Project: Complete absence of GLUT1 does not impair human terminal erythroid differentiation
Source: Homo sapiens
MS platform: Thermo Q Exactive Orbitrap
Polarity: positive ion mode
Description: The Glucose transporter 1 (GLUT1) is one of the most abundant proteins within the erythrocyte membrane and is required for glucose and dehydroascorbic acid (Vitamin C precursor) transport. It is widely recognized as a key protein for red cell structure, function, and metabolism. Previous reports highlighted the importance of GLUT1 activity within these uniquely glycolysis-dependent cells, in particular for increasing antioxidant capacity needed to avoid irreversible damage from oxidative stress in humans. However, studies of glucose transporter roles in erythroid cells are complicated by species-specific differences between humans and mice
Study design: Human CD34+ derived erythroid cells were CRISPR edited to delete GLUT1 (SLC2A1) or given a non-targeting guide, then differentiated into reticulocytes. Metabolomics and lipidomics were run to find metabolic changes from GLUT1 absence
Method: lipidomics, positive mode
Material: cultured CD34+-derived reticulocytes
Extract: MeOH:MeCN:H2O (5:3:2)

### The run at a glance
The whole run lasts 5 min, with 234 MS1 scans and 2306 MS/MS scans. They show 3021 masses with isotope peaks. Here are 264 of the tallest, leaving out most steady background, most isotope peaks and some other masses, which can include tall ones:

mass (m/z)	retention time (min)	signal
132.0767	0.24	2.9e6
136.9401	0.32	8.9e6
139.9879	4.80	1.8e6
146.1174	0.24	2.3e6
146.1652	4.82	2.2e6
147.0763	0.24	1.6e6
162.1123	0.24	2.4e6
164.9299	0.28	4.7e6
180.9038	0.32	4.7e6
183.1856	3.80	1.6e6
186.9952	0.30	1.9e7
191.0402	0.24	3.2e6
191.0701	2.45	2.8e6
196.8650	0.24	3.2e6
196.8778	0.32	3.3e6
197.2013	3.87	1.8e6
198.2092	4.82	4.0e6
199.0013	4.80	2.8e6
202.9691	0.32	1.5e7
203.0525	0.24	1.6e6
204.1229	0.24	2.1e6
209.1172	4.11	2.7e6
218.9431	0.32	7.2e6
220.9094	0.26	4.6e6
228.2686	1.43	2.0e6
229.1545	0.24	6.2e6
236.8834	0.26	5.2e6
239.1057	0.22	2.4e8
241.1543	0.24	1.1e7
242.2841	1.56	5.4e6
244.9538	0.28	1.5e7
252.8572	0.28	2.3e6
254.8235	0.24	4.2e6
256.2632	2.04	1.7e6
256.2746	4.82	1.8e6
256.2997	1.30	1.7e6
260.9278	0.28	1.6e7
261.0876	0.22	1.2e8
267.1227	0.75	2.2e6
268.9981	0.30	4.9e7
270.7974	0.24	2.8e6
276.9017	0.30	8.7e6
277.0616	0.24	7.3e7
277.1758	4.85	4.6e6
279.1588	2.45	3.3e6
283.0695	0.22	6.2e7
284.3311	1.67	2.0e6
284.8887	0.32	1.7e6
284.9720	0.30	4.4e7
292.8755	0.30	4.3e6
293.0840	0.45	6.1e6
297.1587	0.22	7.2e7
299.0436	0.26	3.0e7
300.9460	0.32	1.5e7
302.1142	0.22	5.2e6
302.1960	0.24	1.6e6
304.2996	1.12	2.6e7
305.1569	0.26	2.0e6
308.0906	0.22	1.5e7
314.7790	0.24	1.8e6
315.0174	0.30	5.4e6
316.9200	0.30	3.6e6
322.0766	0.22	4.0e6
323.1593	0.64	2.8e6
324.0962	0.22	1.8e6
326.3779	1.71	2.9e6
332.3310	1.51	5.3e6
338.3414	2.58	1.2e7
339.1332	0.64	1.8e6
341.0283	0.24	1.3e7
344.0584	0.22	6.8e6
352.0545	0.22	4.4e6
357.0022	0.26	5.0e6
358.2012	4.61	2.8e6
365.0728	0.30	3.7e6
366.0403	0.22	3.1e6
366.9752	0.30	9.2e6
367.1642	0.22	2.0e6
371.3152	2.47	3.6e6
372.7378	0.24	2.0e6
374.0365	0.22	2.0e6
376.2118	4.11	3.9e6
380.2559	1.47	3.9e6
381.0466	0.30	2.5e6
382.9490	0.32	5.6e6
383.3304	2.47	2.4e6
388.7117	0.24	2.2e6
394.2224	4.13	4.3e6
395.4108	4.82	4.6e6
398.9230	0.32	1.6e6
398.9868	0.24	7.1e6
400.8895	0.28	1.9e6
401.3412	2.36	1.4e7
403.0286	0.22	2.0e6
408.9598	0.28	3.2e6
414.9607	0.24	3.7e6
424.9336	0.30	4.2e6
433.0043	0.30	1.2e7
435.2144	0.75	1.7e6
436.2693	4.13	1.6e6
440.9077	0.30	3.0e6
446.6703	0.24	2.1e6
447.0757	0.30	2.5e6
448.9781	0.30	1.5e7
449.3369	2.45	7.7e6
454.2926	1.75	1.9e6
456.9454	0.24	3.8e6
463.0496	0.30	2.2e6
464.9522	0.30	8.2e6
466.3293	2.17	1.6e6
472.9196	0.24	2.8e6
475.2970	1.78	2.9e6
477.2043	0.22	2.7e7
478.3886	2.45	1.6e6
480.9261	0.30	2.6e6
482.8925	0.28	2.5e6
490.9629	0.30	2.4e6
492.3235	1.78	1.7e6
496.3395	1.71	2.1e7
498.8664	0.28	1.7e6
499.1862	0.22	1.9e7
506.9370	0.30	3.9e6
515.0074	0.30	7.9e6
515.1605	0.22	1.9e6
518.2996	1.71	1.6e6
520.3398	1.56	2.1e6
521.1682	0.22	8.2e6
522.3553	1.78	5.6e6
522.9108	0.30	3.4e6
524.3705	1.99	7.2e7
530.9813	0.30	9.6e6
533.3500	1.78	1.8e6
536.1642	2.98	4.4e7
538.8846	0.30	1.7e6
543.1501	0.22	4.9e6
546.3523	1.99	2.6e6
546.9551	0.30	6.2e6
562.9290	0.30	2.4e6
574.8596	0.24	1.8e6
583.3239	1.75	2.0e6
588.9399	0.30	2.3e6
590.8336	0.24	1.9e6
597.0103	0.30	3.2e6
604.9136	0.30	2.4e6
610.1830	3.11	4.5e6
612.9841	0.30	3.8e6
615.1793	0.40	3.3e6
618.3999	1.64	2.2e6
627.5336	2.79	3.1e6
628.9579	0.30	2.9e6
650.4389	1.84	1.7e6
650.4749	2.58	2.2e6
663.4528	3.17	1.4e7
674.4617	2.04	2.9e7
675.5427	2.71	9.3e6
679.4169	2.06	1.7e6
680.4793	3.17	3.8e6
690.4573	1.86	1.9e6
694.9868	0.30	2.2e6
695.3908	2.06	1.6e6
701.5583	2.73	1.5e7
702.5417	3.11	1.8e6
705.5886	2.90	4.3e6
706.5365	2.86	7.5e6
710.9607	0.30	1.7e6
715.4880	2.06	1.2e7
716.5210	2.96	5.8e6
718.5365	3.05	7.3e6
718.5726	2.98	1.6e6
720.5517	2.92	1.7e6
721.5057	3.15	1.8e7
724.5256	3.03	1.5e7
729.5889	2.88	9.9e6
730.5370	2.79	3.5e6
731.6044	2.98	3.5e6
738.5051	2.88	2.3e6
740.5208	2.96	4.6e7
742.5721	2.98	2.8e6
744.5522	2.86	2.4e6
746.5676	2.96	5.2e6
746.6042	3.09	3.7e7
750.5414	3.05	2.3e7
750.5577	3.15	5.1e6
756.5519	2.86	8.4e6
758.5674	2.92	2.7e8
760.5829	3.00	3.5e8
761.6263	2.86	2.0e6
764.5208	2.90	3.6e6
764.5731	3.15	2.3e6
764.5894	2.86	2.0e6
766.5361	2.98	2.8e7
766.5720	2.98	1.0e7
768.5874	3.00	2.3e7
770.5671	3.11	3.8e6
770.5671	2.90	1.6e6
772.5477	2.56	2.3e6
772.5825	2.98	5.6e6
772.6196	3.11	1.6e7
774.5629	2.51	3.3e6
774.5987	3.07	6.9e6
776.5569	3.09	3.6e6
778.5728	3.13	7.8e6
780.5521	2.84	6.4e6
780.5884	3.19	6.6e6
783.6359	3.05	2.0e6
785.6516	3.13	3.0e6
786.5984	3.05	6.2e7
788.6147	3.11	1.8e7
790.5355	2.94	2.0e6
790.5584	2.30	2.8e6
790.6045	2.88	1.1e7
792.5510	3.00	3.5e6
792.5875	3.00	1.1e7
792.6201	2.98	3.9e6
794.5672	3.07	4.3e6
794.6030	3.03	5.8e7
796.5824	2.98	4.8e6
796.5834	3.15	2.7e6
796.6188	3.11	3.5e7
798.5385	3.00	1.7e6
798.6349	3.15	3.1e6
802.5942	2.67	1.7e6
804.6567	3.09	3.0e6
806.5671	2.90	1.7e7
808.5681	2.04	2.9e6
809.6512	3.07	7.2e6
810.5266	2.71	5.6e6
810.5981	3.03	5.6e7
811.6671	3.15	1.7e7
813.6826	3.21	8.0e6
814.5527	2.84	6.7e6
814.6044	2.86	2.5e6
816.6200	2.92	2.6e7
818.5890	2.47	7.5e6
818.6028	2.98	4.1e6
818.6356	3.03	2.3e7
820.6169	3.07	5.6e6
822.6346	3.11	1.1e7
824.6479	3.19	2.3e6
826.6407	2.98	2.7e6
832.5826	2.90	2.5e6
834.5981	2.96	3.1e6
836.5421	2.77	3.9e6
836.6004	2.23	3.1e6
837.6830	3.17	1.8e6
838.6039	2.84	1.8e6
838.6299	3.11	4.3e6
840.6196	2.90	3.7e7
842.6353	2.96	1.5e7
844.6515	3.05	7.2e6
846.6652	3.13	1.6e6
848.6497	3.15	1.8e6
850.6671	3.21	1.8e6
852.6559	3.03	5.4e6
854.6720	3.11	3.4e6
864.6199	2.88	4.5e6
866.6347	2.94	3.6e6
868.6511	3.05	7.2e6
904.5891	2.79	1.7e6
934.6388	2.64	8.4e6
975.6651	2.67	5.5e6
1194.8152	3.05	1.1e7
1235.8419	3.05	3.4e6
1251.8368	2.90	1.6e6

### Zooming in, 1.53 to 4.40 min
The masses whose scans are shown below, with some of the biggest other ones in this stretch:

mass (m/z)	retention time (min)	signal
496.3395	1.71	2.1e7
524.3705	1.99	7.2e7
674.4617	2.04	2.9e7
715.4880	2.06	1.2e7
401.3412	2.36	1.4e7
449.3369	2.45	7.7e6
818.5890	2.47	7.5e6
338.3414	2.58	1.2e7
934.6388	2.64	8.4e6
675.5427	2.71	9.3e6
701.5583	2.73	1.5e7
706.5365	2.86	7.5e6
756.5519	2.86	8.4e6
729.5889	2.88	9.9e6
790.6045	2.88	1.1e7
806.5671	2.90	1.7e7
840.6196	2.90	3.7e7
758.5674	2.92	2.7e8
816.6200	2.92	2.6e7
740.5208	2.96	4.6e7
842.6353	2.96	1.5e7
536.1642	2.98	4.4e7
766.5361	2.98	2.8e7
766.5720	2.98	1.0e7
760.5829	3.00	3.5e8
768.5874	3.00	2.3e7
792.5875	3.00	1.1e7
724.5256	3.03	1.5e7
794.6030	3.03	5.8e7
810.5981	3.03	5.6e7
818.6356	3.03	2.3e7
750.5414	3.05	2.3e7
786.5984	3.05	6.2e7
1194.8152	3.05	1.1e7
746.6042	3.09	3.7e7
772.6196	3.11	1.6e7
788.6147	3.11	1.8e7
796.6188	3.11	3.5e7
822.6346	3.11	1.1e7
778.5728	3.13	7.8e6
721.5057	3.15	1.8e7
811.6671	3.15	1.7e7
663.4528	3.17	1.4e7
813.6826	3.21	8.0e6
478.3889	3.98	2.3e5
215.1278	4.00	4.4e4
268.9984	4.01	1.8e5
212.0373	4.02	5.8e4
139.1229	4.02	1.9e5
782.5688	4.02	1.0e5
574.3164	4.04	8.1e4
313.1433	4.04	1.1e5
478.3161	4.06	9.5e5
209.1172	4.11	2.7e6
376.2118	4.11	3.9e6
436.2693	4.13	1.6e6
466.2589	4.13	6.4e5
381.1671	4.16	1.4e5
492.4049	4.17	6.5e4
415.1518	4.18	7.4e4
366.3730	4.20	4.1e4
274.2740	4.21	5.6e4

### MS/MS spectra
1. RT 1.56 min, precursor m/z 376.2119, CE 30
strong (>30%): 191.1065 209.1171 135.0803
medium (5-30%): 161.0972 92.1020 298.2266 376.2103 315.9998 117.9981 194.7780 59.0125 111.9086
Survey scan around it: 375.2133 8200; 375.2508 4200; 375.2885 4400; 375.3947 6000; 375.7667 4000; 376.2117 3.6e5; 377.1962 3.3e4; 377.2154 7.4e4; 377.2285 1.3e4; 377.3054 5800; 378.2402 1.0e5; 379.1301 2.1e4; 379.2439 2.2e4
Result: Likely Bisphenol A (2,3-dihydroxypropyl) glycidyl ether, CC(C)(c1ccc(OCC(O)CO)cc1)c1ccc(OCC2CO2)cc1 (C21H26O5, [M+NH4]+). Confidence 0.87. Likely class: Benzene and substituted derivatives.
Ranked candidates for C21H26O5 [M+NH4]+: Bisphenol A (2,3-dihydroxypropyl) glycidyl ether, CC(C)(c1ccc(OCC(O)CO)cc1)c1ccc(OCC2CO2)cc1: 0.87 | other: 0.13
Peak formulas, by exact mass: 59.0125 C2H3O2+ | 135.0803 C9H11O+ | 161.0972 C11H13O+ | 191.1065 C12H15O2+ (piece *C(C)(C)c1ccc(OCC2CO2)cc1) | 209.1171 C12H17O3+ (piece *C(C)(C)c1ccc(OCC(O)CO)cc1) | 376.2103 C21H30NO5+ precursor

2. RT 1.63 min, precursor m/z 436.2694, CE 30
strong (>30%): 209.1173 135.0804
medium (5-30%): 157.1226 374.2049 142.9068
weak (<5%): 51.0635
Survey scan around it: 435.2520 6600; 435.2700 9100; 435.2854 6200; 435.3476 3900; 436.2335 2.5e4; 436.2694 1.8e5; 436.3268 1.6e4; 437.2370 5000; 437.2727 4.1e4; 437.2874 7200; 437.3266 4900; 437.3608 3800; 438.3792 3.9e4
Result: Best ion formula, uncertain: C24H38NO6+. Confidence 0.51.
Peak formulas, by exact mass: 135.0804 C9H11O+ | 157.1226 C9H17O2+ | 209.1173 C12H17O3+

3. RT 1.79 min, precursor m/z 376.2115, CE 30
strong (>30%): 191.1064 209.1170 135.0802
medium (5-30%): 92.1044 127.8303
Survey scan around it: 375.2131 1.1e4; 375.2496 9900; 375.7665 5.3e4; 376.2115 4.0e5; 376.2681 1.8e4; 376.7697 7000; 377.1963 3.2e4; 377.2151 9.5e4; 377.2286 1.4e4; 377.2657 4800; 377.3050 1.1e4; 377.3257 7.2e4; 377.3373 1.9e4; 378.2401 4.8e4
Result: Likely Bisphenol A (2,3-dihydroxypropyl) glycidyl ether, CC(C)(c1ccc(OCC(O)CO)cc1)c1ccc(OCC2CO2)cc1 (C21H26O5, [M+NH4]+). Confidence 0.88. Likely class: Benzene and substituted derivatives.
Ranked candidates for C21H26O5 [M+NH4]+: Bisphenol A (2,3-dihydroxypropyl) glycidyl ether, CC(C)(c1ccc(OCC(O)CO)cc1)c1ccc(OCC2CO2)cc1: 0.88 | other: 0.12
Peak formulas, by exact mass: 135.0802 C9H11O+ | 191.1064 C12H15O2+ (piece *C(C)(C)c1ccc(OCC2CO2)cc1) | 209.1170 C12H17O3+ (piece *C(C)(C)c1ccc(OCC(O)CO)cc1)

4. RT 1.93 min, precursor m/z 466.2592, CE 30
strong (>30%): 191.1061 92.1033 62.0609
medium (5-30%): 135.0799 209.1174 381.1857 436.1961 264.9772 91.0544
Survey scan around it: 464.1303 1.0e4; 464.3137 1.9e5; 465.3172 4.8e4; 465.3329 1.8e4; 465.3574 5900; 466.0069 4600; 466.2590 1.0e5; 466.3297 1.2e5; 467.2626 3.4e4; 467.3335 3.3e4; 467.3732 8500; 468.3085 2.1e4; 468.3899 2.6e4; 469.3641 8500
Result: Best ion formula, uncertain: C28H36NO5+. This ion alone may not settle the call. The spectrum may be mixed.

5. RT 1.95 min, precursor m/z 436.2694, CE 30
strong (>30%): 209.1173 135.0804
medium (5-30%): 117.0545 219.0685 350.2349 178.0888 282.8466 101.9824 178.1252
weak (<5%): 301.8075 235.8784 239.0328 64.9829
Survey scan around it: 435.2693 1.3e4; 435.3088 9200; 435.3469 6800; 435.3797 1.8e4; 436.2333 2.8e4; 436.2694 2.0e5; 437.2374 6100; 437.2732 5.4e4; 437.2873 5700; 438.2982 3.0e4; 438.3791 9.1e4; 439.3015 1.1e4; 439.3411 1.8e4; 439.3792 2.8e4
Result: Likely CC(C)OCC(O)COc1ccc(C(C)(C)c2ccc(OCC(O)CO)cc2)cc1 (C24H34O6, [M+NH4]+). Confidence 0.76. Likely class: Benzene and substituted derivatives.
Ranked candidates for C24H34O6 [M+NH4]+: CC(C)OCC(O)COc1ccc(C(C)(C)c2ccc(OCC(O)CO)cc2)cc1: 0.76 | other: 0.24
Peak formulas, by exact mass: 117.0545 C5H9O3+ | 135.0804 C9H11O+ | 209.1173 C12H17O3+ | 350.2349 C20H32NO4+

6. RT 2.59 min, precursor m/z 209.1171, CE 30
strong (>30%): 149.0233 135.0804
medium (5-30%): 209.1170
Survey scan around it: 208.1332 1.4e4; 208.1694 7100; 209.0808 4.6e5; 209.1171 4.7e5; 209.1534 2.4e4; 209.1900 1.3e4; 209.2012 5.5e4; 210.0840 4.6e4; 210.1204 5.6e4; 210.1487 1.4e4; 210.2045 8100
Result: This mass peaks at the same time as that of scan 1, which has this ion among its fragments, so it may be a piece broken off in the ion source. From this scan alone: The ion is C12H17O3+. Possibly formed in the source. Some main peaks are unassigned, so the spectrum may be mixed. The spectrum may be mixed.

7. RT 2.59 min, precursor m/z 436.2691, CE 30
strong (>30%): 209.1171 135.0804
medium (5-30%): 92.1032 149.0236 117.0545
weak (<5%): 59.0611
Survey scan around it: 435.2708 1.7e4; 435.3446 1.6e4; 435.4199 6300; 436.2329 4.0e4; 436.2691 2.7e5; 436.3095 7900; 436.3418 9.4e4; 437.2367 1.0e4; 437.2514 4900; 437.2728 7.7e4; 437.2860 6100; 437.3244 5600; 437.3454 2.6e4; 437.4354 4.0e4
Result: Likely CC(C)OCC(O)COc1ccc(C(C)(C)c2ccc(OCC(O)CO)cc2)cc1 (C24H34O6, [M+NH4]+). Confidence 0.76. Likely class: Benzene and substituted derivatives.
Ranked candidates for C24H34O6 [M+NH4]+: CC(C)OCC(O)COc1ccc(C(C)(C)c2ccc(OCC(O)CO)cc2)cc1: 0.76 | other: 0.24
Peak formulas, by exact mass: 117.0545 C5H9O3+ | 135.0804 C9H11O+ | 149.0236 C8H5O3+ | 209.1171 C12H17O3+

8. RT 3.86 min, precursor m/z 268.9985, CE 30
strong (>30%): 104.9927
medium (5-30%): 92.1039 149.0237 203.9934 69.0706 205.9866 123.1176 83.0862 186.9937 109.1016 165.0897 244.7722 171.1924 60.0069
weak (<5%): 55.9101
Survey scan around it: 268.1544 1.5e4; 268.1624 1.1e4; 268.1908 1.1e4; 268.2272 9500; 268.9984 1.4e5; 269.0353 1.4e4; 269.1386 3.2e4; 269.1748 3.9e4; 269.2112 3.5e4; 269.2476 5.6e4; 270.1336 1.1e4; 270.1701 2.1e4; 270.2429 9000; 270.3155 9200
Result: Reads as salt cluster ion (C6H9O6Na4+). This scan alone may not settle the call. Confidence 0.95. The spectrum may be mixed.

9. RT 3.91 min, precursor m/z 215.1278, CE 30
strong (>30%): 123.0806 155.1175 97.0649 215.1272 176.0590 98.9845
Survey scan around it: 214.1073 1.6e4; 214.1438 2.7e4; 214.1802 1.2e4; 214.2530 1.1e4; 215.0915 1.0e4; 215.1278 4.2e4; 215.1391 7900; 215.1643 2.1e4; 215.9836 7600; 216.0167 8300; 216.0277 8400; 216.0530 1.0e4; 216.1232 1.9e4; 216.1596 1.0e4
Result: Best ion formula, uncertain: C11H19O4+. This scan alone may not settle the call. The spectrum may be mixed.

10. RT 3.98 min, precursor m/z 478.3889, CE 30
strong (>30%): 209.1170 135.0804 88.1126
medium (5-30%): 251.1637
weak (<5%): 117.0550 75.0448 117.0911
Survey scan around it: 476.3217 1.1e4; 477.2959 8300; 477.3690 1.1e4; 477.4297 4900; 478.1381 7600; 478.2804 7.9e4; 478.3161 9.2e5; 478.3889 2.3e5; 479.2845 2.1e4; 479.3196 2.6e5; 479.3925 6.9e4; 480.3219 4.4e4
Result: Best ion formula, uncertain: C29H52NO4+. Confidence 0.62. The spectrum may be mixed.
Peak formulas, by exact mass: 75.0448 C3H7O2+ | 88.1126 C5H14N+ | 117.0550 C5H9O3+ | 117.0911 C6H13O2+ | 135.0804 C9H11O+ | 209.1170 C12H17O3+

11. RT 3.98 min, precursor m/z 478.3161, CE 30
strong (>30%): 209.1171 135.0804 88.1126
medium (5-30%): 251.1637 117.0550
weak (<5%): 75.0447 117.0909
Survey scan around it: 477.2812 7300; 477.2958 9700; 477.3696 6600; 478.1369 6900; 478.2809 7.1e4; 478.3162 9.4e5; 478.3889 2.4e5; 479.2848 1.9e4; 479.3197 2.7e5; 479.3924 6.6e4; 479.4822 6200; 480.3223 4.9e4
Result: Best ion formula, uncertain: C27H44NO6+. Confidence 0.81. Likely class: Benzene and substituted derivatives.
Peak formulas, by exact mass: 75.0447 C3H7O2+ | 117.0550 C5H9O3+ | 117.0909 C6H13O2+ | 135.0804 C9H11O+ | 209.1171 C12H17O3+

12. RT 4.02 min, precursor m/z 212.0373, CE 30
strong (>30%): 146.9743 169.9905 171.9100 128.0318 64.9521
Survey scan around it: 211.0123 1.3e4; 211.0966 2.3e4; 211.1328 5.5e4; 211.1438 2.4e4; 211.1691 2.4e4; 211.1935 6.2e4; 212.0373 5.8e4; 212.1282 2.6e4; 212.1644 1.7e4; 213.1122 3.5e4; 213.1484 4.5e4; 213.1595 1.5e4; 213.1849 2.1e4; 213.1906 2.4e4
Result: Reads as inorganic or metal-containing ion. Confidence 0.65. The spectrum may be mixed.

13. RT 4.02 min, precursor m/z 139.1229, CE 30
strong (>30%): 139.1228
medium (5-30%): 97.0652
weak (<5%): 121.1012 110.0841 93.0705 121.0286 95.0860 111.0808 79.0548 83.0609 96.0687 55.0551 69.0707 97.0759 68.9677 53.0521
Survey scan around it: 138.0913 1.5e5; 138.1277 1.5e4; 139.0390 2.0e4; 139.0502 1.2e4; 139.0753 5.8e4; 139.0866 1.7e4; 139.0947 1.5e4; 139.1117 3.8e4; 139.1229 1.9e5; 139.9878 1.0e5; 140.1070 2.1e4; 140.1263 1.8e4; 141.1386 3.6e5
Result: Likely formula C8H14N2 ([M+H]+, ion C8H15N2+). Confidence 0.78.
Peak formulas, by exact mass: 55.0551 C4H7+ | 69.0707 C5H9+ | 79.0548 C6H7+ | 83.0609 C4H7N2+ | 93.0705 C7H9+ | 95.0860 C7H11+ | 97.0759 C5H9N2+ | 139.1228 C8H15N2+ precursor

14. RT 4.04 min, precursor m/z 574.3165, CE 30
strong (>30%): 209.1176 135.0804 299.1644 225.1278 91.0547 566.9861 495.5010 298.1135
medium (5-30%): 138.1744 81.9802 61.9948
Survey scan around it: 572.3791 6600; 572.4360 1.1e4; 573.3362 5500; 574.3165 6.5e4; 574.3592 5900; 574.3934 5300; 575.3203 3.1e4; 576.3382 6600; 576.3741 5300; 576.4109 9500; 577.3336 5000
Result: [M+NH4]+ of C35H40O6; best candidate, uncertain: CC(C)(c1ccc(OCC(O)COCc2ccccc2)cc1)c1ccc(OCC(O)COCc2ccccc2)cc1. Confidence 0.68. Likely class: Benzene and substituted derivatives.
Ranked candidates for C35H40O6 [M+NH4]+: CC(C)(c1ccc(OCC(O)COCc2ccccc2)cc1)c1ccc(OCC(O)COCc2ccccc2)cc1: 0.68 | other: 0.32
Peak formulas, by exact mass: 91.0547 C7H7+ | 135.0804 C9H11O+ | 209.1176 C12H17O3+ | 225.1278 C16H17O+ | 299.1644 C19H23O3+

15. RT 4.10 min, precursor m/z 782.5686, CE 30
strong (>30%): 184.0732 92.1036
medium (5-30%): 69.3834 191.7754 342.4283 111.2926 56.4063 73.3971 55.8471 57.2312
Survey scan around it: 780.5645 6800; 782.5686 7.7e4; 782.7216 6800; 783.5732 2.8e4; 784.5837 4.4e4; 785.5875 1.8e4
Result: The ion is C42H82NNaO8P+. This ion alone may not settle the call. Some main peaks are unassigned, so the spectrum may be mixed.

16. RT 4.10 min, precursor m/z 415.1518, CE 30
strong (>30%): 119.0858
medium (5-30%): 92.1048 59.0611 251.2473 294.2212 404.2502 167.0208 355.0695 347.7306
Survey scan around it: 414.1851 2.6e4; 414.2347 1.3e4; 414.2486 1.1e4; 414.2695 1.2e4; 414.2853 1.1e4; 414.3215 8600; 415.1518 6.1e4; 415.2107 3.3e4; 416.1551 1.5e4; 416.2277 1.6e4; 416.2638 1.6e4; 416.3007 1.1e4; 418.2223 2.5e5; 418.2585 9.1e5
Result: The ion is C21H28KO6+. This ion alone may not settle the call. Some main peaks are unassigned, so the spectrum may be mixed. The spectrum may be mixed.

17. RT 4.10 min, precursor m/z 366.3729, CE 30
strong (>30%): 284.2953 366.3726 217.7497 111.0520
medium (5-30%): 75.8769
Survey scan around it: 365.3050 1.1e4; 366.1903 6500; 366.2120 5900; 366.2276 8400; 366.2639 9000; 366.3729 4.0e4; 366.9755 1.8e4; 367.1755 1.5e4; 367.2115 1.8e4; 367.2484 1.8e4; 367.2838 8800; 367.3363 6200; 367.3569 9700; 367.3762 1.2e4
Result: Best ion formula, uncertain: C24H48NO+. Confidence 0.79.
Ranked candidates for C24H47NO [M+H]+: N-cyclohexyloctadecanamide, CCCCCCCCCCCCCCCCCC(=O)NC1CCCCC1: 0.21 | other: 0.79
Peak formulas, by exact mass: 284.2953 C18H38NO+ | 366.3726 C24H48NO+ precursor

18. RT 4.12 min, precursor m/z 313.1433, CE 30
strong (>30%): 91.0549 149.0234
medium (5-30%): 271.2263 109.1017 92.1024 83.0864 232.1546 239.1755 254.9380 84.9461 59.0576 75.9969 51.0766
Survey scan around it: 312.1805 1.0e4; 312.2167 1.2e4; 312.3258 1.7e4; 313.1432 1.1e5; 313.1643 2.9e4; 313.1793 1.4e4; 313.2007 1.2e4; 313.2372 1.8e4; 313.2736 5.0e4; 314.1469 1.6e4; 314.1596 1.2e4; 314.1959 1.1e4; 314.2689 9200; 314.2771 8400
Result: [M+H]+ of C19H20O4; probably Benzyl butyl phthalate, CCCCOC(=O)c1ccccc1C(=O)OCc1ccccc1 or a near isomer. Confidence 0.88. Likely class: Benzene and substituted derivatives. The spectrum may be mixed.
Ranked candidates for C19H20O4 [M+H]+: Benzyl butyl phthalate, CCCCOC(=O)c1ccccc1C(=O)OCc1ccccc1: 0.47 | other: 0.53
Peak formulas, by exact mass: 83.0864 C6H11+ | 91.0549 C7H7+ | 109.1017 C8H13+ | 149.0234 C8H5O3+

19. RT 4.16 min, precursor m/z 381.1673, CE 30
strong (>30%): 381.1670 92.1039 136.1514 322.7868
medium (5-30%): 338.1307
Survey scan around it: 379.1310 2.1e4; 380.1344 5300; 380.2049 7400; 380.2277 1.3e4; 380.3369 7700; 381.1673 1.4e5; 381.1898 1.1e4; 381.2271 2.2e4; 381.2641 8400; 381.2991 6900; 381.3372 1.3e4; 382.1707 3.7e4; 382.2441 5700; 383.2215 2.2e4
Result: The ion is C21H26NaO5+. This ion alone may not settle the call. Some main peaks are unassigned, so the spectrum may be mixed.

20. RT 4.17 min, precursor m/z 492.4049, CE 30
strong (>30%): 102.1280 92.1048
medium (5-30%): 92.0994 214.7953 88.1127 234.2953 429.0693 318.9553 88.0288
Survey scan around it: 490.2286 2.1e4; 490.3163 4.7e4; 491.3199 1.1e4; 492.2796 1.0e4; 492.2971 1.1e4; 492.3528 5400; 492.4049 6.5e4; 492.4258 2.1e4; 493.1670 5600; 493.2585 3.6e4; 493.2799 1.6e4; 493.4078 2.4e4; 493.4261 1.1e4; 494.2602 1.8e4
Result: Best ion formula, uncertain: C30H54NO4+. Some main peaks are unassigned, so the spectrum may be mixed.

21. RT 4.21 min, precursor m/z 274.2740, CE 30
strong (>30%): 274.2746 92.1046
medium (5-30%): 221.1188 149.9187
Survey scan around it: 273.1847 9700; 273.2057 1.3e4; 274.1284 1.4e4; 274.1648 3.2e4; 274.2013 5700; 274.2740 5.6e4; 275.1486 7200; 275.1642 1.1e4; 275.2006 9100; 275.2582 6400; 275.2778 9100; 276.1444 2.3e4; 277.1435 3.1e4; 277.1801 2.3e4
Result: Best ion formula, uncertain: C16H36NO2+. The spectrum may be mixed.

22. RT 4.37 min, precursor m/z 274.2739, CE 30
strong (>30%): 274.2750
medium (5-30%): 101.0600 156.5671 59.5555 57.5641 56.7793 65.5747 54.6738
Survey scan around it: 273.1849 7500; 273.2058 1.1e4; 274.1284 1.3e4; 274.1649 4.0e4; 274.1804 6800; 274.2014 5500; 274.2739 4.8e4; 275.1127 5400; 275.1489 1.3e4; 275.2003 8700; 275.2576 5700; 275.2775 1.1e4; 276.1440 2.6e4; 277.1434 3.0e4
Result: Best ion formula, uncertain: C16H36NO2+. This ion alone may not settle the call. The spectrum may be mixed.

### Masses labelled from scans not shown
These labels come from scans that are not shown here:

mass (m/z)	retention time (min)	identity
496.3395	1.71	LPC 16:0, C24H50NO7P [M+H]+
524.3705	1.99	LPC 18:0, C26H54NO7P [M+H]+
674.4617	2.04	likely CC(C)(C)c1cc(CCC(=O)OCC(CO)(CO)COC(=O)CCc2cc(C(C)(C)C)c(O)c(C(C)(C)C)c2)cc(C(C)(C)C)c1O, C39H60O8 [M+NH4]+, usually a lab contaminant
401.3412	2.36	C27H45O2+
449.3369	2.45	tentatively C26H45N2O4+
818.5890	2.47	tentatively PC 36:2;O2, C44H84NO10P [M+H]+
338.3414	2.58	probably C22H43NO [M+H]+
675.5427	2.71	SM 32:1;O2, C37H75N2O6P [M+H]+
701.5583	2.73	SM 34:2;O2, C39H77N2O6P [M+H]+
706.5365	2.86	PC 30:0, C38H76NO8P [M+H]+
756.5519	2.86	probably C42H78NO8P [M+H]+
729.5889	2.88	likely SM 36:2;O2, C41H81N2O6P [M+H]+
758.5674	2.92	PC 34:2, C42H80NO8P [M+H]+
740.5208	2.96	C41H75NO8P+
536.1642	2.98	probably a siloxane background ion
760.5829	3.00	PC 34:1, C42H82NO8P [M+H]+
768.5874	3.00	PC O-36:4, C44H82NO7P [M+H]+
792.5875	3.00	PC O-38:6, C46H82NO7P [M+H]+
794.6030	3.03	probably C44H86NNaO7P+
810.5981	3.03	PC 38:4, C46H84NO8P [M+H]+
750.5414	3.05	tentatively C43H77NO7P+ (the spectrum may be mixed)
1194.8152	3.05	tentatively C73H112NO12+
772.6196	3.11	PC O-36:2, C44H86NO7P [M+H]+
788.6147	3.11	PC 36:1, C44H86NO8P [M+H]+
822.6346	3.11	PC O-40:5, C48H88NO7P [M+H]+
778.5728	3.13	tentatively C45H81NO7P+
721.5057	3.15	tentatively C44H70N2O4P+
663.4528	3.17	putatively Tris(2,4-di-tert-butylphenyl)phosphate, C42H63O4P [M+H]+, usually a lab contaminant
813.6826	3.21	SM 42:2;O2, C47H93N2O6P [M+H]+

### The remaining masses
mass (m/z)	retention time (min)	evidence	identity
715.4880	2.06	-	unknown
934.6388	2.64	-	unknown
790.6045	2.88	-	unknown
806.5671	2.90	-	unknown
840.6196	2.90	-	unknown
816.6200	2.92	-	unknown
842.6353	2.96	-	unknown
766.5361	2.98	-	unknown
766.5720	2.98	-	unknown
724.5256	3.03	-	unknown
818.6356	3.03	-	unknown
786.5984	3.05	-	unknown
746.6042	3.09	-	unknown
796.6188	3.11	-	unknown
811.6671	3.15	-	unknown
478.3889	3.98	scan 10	tentatively C29H52NO4+ (the spectrum may be mixed)
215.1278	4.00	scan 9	tentatively C11H19O4+ (the spectrum may be mixed)
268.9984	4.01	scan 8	probably a salt cluster ion
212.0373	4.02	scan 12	probably an inorganic or metal-containing ion
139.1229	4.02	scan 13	probably C8H14N2 [M+H]+
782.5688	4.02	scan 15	probably C42H82NNaO8P+ (the spectrum may be mixed)
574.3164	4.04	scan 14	tentatively CC(C)(c1ccc(OCC(O)COCc2ccccc2)cc1)c1ccc(OCC(O)COCc2ccccc2)cc1, C35H40O6 [M+NH4]+
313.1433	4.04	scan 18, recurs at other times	likely Benzyl butyl phthalate or an isomer, C19H20O4 [M+H]+ (the spectrum may be mixed), usually a lab contaminant (perhaps background, or a peak's tail)
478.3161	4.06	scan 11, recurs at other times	tentatively C27H44NO6+ (perhaps background, or a peak's tail)
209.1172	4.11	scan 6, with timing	C12H17O3+, probably an in-source fragment of the molecule that gives 376.2118 (C21H26O5), usually a lab contaminant
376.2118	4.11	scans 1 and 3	likely Bisphenol A (2,3-dihydroxypropyl) glycidyl ether, C21H26O5 [M+NH4]+, usually a lab contaminant
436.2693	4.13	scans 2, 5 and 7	likely CC(C)OCC(O)COc1ccc(C(C)(C)c2ccc(OCC(O)CO)cc2)cc1, C24H34O6 [M+NH4]+, usually a lab contaminant
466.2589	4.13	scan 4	tentatively C28H36NO5+ (the spectrum may be mixed)
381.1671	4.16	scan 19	probably C21H26NaO5+ (the spectrum may be mixed)
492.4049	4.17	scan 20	tentatively C30H54NO4+ (the spectrum may be mixed)
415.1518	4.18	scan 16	probably C21H28KO6+ (the spectrum may be mixed)
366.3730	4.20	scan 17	tentatively C24H48NO+
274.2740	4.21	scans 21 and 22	tentatively C16H36NO2+ (the spectrum may be mixed)

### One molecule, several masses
- At 4.11 min, 2 masses probably come from one molecule, likely Bisphenol A (2,3-dihydroxypropyl) glycidyl ether (C21H26O5), usually a lab contaminant: 376.2118 [M+NH4]+ and 209.1172 fragment.